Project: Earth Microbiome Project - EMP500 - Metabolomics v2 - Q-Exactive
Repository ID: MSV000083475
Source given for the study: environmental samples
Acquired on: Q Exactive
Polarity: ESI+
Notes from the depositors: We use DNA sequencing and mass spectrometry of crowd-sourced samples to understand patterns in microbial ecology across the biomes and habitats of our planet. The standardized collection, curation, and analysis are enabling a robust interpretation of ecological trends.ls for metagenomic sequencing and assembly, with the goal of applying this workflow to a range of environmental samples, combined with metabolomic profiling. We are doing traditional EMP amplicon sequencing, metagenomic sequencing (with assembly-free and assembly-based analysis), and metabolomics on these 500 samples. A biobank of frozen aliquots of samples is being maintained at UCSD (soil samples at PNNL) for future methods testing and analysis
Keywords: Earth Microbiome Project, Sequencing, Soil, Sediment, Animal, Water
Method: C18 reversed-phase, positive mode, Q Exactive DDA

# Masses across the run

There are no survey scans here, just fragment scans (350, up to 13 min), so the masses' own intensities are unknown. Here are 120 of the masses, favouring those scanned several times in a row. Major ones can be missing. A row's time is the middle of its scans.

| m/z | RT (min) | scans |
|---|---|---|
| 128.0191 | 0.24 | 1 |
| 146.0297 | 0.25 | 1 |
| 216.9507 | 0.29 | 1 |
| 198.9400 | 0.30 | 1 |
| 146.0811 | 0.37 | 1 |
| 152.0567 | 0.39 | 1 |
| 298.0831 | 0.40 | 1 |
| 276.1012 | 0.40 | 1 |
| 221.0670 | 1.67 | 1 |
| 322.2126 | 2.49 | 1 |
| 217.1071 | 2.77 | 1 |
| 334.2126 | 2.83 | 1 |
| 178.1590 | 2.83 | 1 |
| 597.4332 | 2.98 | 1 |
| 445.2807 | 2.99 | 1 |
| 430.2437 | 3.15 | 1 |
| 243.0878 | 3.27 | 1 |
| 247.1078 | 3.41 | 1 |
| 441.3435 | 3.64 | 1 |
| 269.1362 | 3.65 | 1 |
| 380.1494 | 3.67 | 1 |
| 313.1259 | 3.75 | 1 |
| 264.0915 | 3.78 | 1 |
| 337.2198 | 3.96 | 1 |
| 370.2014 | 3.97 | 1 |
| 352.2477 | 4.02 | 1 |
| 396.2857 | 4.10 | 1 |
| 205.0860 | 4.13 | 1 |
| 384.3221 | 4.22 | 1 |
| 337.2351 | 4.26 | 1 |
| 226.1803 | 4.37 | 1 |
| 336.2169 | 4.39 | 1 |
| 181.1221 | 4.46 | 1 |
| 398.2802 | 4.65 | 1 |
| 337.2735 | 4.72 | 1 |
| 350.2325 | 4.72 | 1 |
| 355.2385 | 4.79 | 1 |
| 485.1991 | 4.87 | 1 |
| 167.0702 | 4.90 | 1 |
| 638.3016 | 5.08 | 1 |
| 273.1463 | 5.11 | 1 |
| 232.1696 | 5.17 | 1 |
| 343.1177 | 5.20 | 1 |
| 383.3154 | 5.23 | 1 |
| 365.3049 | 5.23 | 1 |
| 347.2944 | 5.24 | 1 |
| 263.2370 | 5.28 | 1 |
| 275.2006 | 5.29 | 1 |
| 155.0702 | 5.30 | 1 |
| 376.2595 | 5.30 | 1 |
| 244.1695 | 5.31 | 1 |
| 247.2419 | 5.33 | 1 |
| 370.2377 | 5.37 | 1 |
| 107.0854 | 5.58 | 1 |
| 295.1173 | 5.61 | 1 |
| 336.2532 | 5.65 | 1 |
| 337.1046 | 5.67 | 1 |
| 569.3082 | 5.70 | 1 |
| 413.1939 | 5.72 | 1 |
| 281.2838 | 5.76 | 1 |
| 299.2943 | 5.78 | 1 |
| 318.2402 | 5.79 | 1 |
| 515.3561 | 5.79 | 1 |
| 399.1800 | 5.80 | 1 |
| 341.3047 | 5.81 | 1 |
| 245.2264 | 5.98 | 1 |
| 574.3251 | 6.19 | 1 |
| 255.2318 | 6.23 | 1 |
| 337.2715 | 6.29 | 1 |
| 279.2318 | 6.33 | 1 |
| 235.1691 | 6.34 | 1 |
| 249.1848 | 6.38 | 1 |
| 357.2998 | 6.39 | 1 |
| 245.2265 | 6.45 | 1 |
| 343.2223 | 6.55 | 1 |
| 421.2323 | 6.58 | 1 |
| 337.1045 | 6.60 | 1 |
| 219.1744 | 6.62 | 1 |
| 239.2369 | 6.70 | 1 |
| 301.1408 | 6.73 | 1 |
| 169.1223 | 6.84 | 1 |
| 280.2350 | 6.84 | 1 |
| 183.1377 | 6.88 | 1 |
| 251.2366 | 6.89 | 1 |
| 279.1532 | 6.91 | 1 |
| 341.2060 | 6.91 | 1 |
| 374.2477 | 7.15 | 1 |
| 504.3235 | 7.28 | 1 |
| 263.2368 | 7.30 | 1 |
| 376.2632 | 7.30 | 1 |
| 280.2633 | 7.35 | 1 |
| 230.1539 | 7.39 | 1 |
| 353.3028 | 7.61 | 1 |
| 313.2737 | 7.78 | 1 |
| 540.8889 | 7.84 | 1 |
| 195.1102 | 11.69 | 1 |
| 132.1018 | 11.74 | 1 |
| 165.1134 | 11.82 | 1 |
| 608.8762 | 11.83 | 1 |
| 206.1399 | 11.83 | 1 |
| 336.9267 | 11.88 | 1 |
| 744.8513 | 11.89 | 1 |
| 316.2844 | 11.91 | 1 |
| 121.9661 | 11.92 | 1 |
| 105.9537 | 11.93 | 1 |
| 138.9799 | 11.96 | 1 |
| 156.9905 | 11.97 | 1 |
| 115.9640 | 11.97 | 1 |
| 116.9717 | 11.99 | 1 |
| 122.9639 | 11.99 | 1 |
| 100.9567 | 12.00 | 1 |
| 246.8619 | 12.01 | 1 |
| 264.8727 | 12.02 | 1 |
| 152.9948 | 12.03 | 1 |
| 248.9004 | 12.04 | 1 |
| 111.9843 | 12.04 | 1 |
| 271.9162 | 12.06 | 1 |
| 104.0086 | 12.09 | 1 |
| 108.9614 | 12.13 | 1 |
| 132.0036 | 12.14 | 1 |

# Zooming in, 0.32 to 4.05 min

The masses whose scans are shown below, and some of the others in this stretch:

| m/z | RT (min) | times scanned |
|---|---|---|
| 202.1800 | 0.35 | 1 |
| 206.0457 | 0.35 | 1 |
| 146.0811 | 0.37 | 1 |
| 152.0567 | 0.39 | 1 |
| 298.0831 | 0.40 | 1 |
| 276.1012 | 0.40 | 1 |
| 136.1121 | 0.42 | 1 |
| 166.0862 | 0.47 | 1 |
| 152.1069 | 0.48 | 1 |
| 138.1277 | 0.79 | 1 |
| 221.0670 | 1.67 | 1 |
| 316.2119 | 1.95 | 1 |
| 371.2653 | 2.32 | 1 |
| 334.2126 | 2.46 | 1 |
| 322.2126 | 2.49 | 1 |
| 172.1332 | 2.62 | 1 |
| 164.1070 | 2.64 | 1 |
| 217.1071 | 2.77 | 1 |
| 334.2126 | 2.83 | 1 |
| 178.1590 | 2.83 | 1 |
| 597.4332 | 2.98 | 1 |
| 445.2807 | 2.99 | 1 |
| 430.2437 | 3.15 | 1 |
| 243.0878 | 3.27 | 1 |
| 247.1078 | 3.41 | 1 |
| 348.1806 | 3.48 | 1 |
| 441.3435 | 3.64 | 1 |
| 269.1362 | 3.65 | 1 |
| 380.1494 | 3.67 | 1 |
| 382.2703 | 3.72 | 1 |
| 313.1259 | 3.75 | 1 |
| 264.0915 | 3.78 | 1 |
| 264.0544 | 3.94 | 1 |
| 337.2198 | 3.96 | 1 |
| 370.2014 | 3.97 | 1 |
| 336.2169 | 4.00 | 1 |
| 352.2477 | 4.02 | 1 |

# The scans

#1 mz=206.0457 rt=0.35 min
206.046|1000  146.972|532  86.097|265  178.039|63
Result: Ion C5H13NNaO4S+, likely [M+Na]+ of C5H13NO4S; structure open.
Peak formulas, by exact mass: m/z 86.097 C5H12N+ (loss of HNaO4S); m/z 146.972 C2H4NaO4S+ (loss of C3H9N); m/z 206.046 C5H13NNaO4S+ precursor
Ranked candidates for C5H13NO4S [M+Na]+: choline sulfate, C[N+](C)(C)CCOS(=O)(=O)[O-], p=0.39; not listed, p=0.61

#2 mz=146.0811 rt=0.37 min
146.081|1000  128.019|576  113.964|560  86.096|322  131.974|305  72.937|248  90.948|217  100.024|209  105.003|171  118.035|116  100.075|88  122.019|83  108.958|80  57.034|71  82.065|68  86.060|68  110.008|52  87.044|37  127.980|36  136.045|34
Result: Ion formula C6H12NO3+; adduct and structure open. This scan alone may not settle the call. Much of the strong signal is not assigned to this ion.

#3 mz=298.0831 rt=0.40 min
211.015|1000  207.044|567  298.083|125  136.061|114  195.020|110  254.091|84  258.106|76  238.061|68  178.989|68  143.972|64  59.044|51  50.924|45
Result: Ion formula probably C10H17N3NaO4S+. This ion alone may not settle the call.
Peak formulas, by exact mass: m/z 136.061 C4H10NO4+ (loss of C6H7N2NaS); m/z 143.972 C2H3NNaO3S+ (loss of C8H14N2O); m/z 178.989 C5H4N2NaO2S+ (loss of C5H13NO2); m/z 195.020 C6H8N2NaO2S+ (loss of C4H9NO2); m/z 207.044 C6H11N2O4S+ (loss of C4H6NNa); m/z 211.015 C6H8N2NaO3S+ (loss of C4H9NO); m/z 238.061 C8H13N3NaO2S+ (loss of C2H4O2); m/z 298.083 C10H17N3NaO4S+ precursor

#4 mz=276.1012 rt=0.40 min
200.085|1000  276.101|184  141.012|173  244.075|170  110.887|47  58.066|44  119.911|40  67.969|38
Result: Ion formula probably C10H18N3O4S+. This ion alone may not settle the call.
Peak formulas, by exact mass: m/z 58.066 C3H8N+; m/z 141.012 C5H5N2OS+ (loss of C5H13NO3); m/z 200.085 C8H14N3OS+ (loss of C2H4O3); m/z 244.075 C9H14N3O3S+ (loss of CH4O); m/z 276.101 C10H18N3O4S+ precursor

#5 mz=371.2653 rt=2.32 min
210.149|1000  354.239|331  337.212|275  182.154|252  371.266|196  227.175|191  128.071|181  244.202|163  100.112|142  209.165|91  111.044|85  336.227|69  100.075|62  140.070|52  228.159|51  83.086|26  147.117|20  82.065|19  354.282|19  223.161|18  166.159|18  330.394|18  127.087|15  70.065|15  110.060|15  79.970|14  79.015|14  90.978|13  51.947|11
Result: [M+H]+ of C18H34N4O4, probably N'-[6-[(6-amino-6-oxohexanoyl)amino]hexyl]hexanediamide, NC(=O)CCCCC(=O)NCCCCCCNC(=O)CCCCC(N)=O.
Peak formulas, by exact mass: m/z 100.075 C5H10NO+ from *CCCCC(N)=O; m/z 100.112 C6H14N+; m/z 111.044 C6H7O2+; m/z 128.071 C6H10NO2+ from *C(=O)CCCCC(N)=O; m/z 140.070 C7H10NO2+; m/z 182.154 C11H20NO+ (loss of C7H15N3O3); m/z 209.165 C12H21N2O+ (loss of C6H14N2O3); m/z 210.149 C12H20NO2+ (loss of C6H15N3O2); m/z 227.175 C12H23N2O2+ from *CCCCCCNC(=O)CCCCC(N)=O; m/z 228.159 C12H22NO3+ (loss of C6H13N3O); m/z 244.202 C12H26N3O2+ from *NCCCCCCNC(=O)CCCCC(N)=O; m/z 336.227 C18H30N3O3+ (loss of H2O + NH3); m/z 354.239 C18H32N3O4+ (loss of NH3); m/z 371.266 C18H35N4O4+ precursor
Ranked candidates for C18H34N4O4 [M+H]+: N'-[6-[(6-amino-6-oxohexanoyl)amino]hexyl]hexanediamide, NC(=O)CCCCC(=O)NCCCCCCNC(=O)CCCCC(N)=O, p=0.76; not listed, p=0.24

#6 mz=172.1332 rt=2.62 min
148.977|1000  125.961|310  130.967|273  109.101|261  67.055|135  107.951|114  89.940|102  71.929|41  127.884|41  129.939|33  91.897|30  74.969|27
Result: Ion formula C9H18NO2+; adduct and structure open. This scan alone may not settle the call. Much of the strong signal is not assigned to this ion.

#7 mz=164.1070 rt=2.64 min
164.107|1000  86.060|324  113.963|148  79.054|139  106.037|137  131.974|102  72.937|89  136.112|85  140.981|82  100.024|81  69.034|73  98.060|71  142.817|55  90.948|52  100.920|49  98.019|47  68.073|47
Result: Ion formula C10H14NO+; adduct and structure open. This scan alone may not settle the call.

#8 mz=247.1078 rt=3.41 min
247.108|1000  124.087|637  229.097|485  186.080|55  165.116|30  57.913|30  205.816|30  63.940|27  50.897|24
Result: Ion formula probably C13H15N2O3+. This ion alone may not settle the call.

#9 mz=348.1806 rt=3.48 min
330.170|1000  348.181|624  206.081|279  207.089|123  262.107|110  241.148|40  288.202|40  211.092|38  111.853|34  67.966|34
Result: Ion formula C19H26NO5+; adduct and structure open.
Peak formulas, by exact mass: m/z 206.081 C11H12NO3+ (loss of C8H14O2); m/z 207.089 C11H13NO3+•; m/z 262.107 C14H16NO4+ (loss of C5H10O); m/z 330.170 C19H24NO4+ (loss of H2O); m/z 348.181 C19H26NO5+ precursor

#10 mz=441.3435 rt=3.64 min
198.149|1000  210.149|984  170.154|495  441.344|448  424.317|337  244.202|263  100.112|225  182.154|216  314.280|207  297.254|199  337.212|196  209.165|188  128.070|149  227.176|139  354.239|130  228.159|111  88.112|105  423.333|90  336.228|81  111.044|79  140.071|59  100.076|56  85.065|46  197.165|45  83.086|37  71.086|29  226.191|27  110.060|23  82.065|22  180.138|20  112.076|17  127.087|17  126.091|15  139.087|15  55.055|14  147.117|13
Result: Ion C23H45N4O4+, likely [M+H]+ of C23H44N4O4; structure open.
Peak formulas, by exact mass: m/z 85.065 C5H9O+; m/z 88.112 C5H14N+; m/z 100.076 C5H10NO+; m/z 100.112 C6H14N+; m/z 111.044 C6H7O2+; m/z 128.070 C6H10NO2+; m/z 140.071 C7H10NO2+; m/z 170.154 C10H20NO+; m/z 182.154 C11H20NO+; m/z 197.165 C11H21N2O+; m/z 198.149 C11H20NO2+; m/z 209.165 C12H21N2O+; m/z 210.149 C12H20NO2+; m/z 227.176 C12H23N2O2+; m/z 228.159 C12H22NO3+; m/z 244.202 C12H26N3O2+ (loss of C11H19NO2); m/z 297.254 C17H33N2O2+ (loss of C6H12N2O2); m/z 314.280 C17H36N3O2+ (loss of C6H9NO2); m/z 354.239 C18H32N3O4+ (loss of C5H13N); m/z 423.333 C23H43N4O3+ (loss of H2O); m/z 424.317 C23H42N3O4+ (loss of NH3); m/z 441.344 C23H45N4O4+ precursor

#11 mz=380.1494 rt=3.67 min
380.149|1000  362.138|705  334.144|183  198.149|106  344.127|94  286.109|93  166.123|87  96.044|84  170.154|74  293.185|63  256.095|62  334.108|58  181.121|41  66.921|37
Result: Ion formula probably C22H22NO5+.
Peak formulas, by exact mass: m/z 96.044 C5H6NO+; m/z 166.123 C10H16NO+; m/z 334.108 C20H16NO4+ (loss of C2H6O); m/z 334.144 C21H20NO3+ (loss of CH2O2); m/z 362.138 C22H20NO4+ (loss of H2O); m/z 380.149 C22H22NO5+ precursor

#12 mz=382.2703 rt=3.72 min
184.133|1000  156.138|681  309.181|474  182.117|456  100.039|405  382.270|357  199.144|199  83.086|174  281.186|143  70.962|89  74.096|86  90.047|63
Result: Ion formula probably C20H36N3O4+.
Peak formulas, by exact mass: m/z 74.096 C4H12N+; m/z 83.086 C6H11+; m/z 100.039 C4H6NO2+; m/z 156.138 C9H18NO+; m/z 182.117 C10H16NO2+; m/z 184.133 C10H18NO2+ (loss of C10H18N2O2); m/z 199.144 C10H19N2O2+ (loss of C10H17NO2); m/z 281.186 C15H25N2O3+ (loss of C5H11NO); m/z 309.181 C16H25N2O4+ (loss of C4H11N); m/z 382.270 C20H36N3O4+ precursor

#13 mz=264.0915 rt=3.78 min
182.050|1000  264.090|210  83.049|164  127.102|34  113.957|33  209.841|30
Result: Ion formula probably C11H14N5OS+.
Peak formulas, by exact mass: m/z 83.049 C5H7O+ (loss of C6H7N5S); m/z 182.050 C6H8N5S+ (loss of C5H6O); m/z 264.090 C11H14N5OS+ precursor

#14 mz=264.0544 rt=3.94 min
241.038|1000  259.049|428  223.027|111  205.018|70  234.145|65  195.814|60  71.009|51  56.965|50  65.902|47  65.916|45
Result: Likely metal adduct ion.

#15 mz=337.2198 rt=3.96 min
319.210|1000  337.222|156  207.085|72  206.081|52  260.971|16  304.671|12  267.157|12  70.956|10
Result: Losses from the precursor: H2O to 319.210. Ranked ion formulas (unconfirmed): C20H33O2S+ 0.14. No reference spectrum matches.

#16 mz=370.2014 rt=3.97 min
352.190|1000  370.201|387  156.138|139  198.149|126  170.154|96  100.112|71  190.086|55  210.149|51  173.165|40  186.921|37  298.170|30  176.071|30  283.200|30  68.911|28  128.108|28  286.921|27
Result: Ion formula probably C22H28NO4+.
Peak formulas, by exact mass: m/z 100.112 C6H14N+; m/z 156.138 C9H18NO+; m/z 170.154 C10H20NO+; m/z 190.086 C11H12NO2+ (loss of C11H16O2); m/z 198.149 C11H20NO2+ (loss of C11H8O2); m/z 210.149 C12H20NO2+ (loss of C10H8O2); m/z 352.190 C22H26NO3+ (loss of H2O); m/z 370.201 C22H28NO4+ precursor

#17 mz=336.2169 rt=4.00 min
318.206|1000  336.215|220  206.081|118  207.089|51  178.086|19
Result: Ion C19H30NO4+, likely [M+H]+ of C19H29NO4; structure open.
Peak formulas, by exact mass: m/z 206.081 C11H12NO3+ (loss of C8H18O); m/z 318.206 C19H28NO3+ (loss of H2O); m/z 336.215 C19H30NO4+ precursor
Ranked candidates for C19H29NO4 [M+H]+: CCCCCCCCC1CCC(=O)c2[nH]c(CO)c(OC)c(=O)c21, p=0.07; COc1c(C)[nH]c2c(c1=O)C(CCCCCCC(C)O)CCC2=O (in silico), p=0.06; not listed, p=0.87

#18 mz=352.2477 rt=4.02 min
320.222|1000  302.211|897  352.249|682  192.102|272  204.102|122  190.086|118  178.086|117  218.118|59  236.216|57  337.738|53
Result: Ion C20H34NO4+, likely [M+H]+ of C20H33NO4; structure open.
Peak formulas, by exact mass: m/z 178.086 C10H12NO2+ (loss of C10H22O2); m/z 190.086 C11H12NO2+; m/z 192.102 C11H14NO2+ (loss of C9H20O2); m/z 302.211 C19H28NO2+; m/z 320.222 C19H30NO3+ (loss of CH4O); m/z 352.249 C20H34NO4+ precursor

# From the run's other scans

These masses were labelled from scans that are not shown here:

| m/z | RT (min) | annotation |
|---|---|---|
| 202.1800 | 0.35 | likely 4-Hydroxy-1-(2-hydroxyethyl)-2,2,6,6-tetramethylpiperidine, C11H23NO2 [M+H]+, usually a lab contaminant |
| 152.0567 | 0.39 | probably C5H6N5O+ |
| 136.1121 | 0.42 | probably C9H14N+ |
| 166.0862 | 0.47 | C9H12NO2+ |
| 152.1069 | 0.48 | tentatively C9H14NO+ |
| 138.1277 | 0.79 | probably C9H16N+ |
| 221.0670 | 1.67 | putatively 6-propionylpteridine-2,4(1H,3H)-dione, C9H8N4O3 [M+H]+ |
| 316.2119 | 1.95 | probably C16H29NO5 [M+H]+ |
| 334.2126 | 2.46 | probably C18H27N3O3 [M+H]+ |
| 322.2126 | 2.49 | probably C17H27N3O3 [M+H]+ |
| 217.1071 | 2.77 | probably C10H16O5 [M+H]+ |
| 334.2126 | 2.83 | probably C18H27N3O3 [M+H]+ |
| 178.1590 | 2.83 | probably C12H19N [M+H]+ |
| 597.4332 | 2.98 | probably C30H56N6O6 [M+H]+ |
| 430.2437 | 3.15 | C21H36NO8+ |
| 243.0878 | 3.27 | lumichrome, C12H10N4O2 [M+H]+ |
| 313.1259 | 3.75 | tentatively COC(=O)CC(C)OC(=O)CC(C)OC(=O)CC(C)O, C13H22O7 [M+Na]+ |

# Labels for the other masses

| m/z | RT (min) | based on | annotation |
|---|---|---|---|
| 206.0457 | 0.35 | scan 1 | probably C5H13NO4S [M+Na]+ |
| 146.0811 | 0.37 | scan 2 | probably C6H12NO3+ (the spectrum may be mixed) |
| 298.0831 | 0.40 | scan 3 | tentatively C10H17N3NaO4S+ |
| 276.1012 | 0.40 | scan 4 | tentatively C10H18N3O4S+ |
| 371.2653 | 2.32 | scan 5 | likely N'-[6-[(6-amino-6-oxohexanoyl)amino]hexyl]hexanediamide, C18H34N4O4 [M+H]+, usually a lab contaminant |
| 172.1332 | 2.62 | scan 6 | probably C9H18NO2+ (the spectrum may be mixed) |
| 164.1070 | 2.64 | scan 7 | probably C10H14NO+ |
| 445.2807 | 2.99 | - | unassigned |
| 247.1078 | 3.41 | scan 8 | tentatively C13H15N2O3+ |
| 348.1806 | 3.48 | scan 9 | C19H26NO5+ |
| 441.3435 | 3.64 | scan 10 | probably C23H44N4O4 [M+H]+ |
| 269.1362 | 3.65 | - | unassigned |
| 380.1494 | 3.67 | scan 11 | tentatively C22H22NO5+ |
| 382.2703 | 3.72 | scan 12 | tentatively C20H36N3O4+ |
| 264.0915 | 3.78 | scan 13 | tentatively C11H14N5OS+ |
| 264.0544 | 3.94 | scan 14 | probably a metal adduct ion |
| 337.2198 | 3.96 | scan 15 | unassigned |
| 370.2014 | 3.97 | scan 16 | tentatively C22H28NO4+ |
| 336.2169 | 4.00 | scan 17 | probably C19H29NO4 [M+H]+ |
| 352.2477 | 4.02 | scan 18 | probably C20H33NO4 [M+H]+ |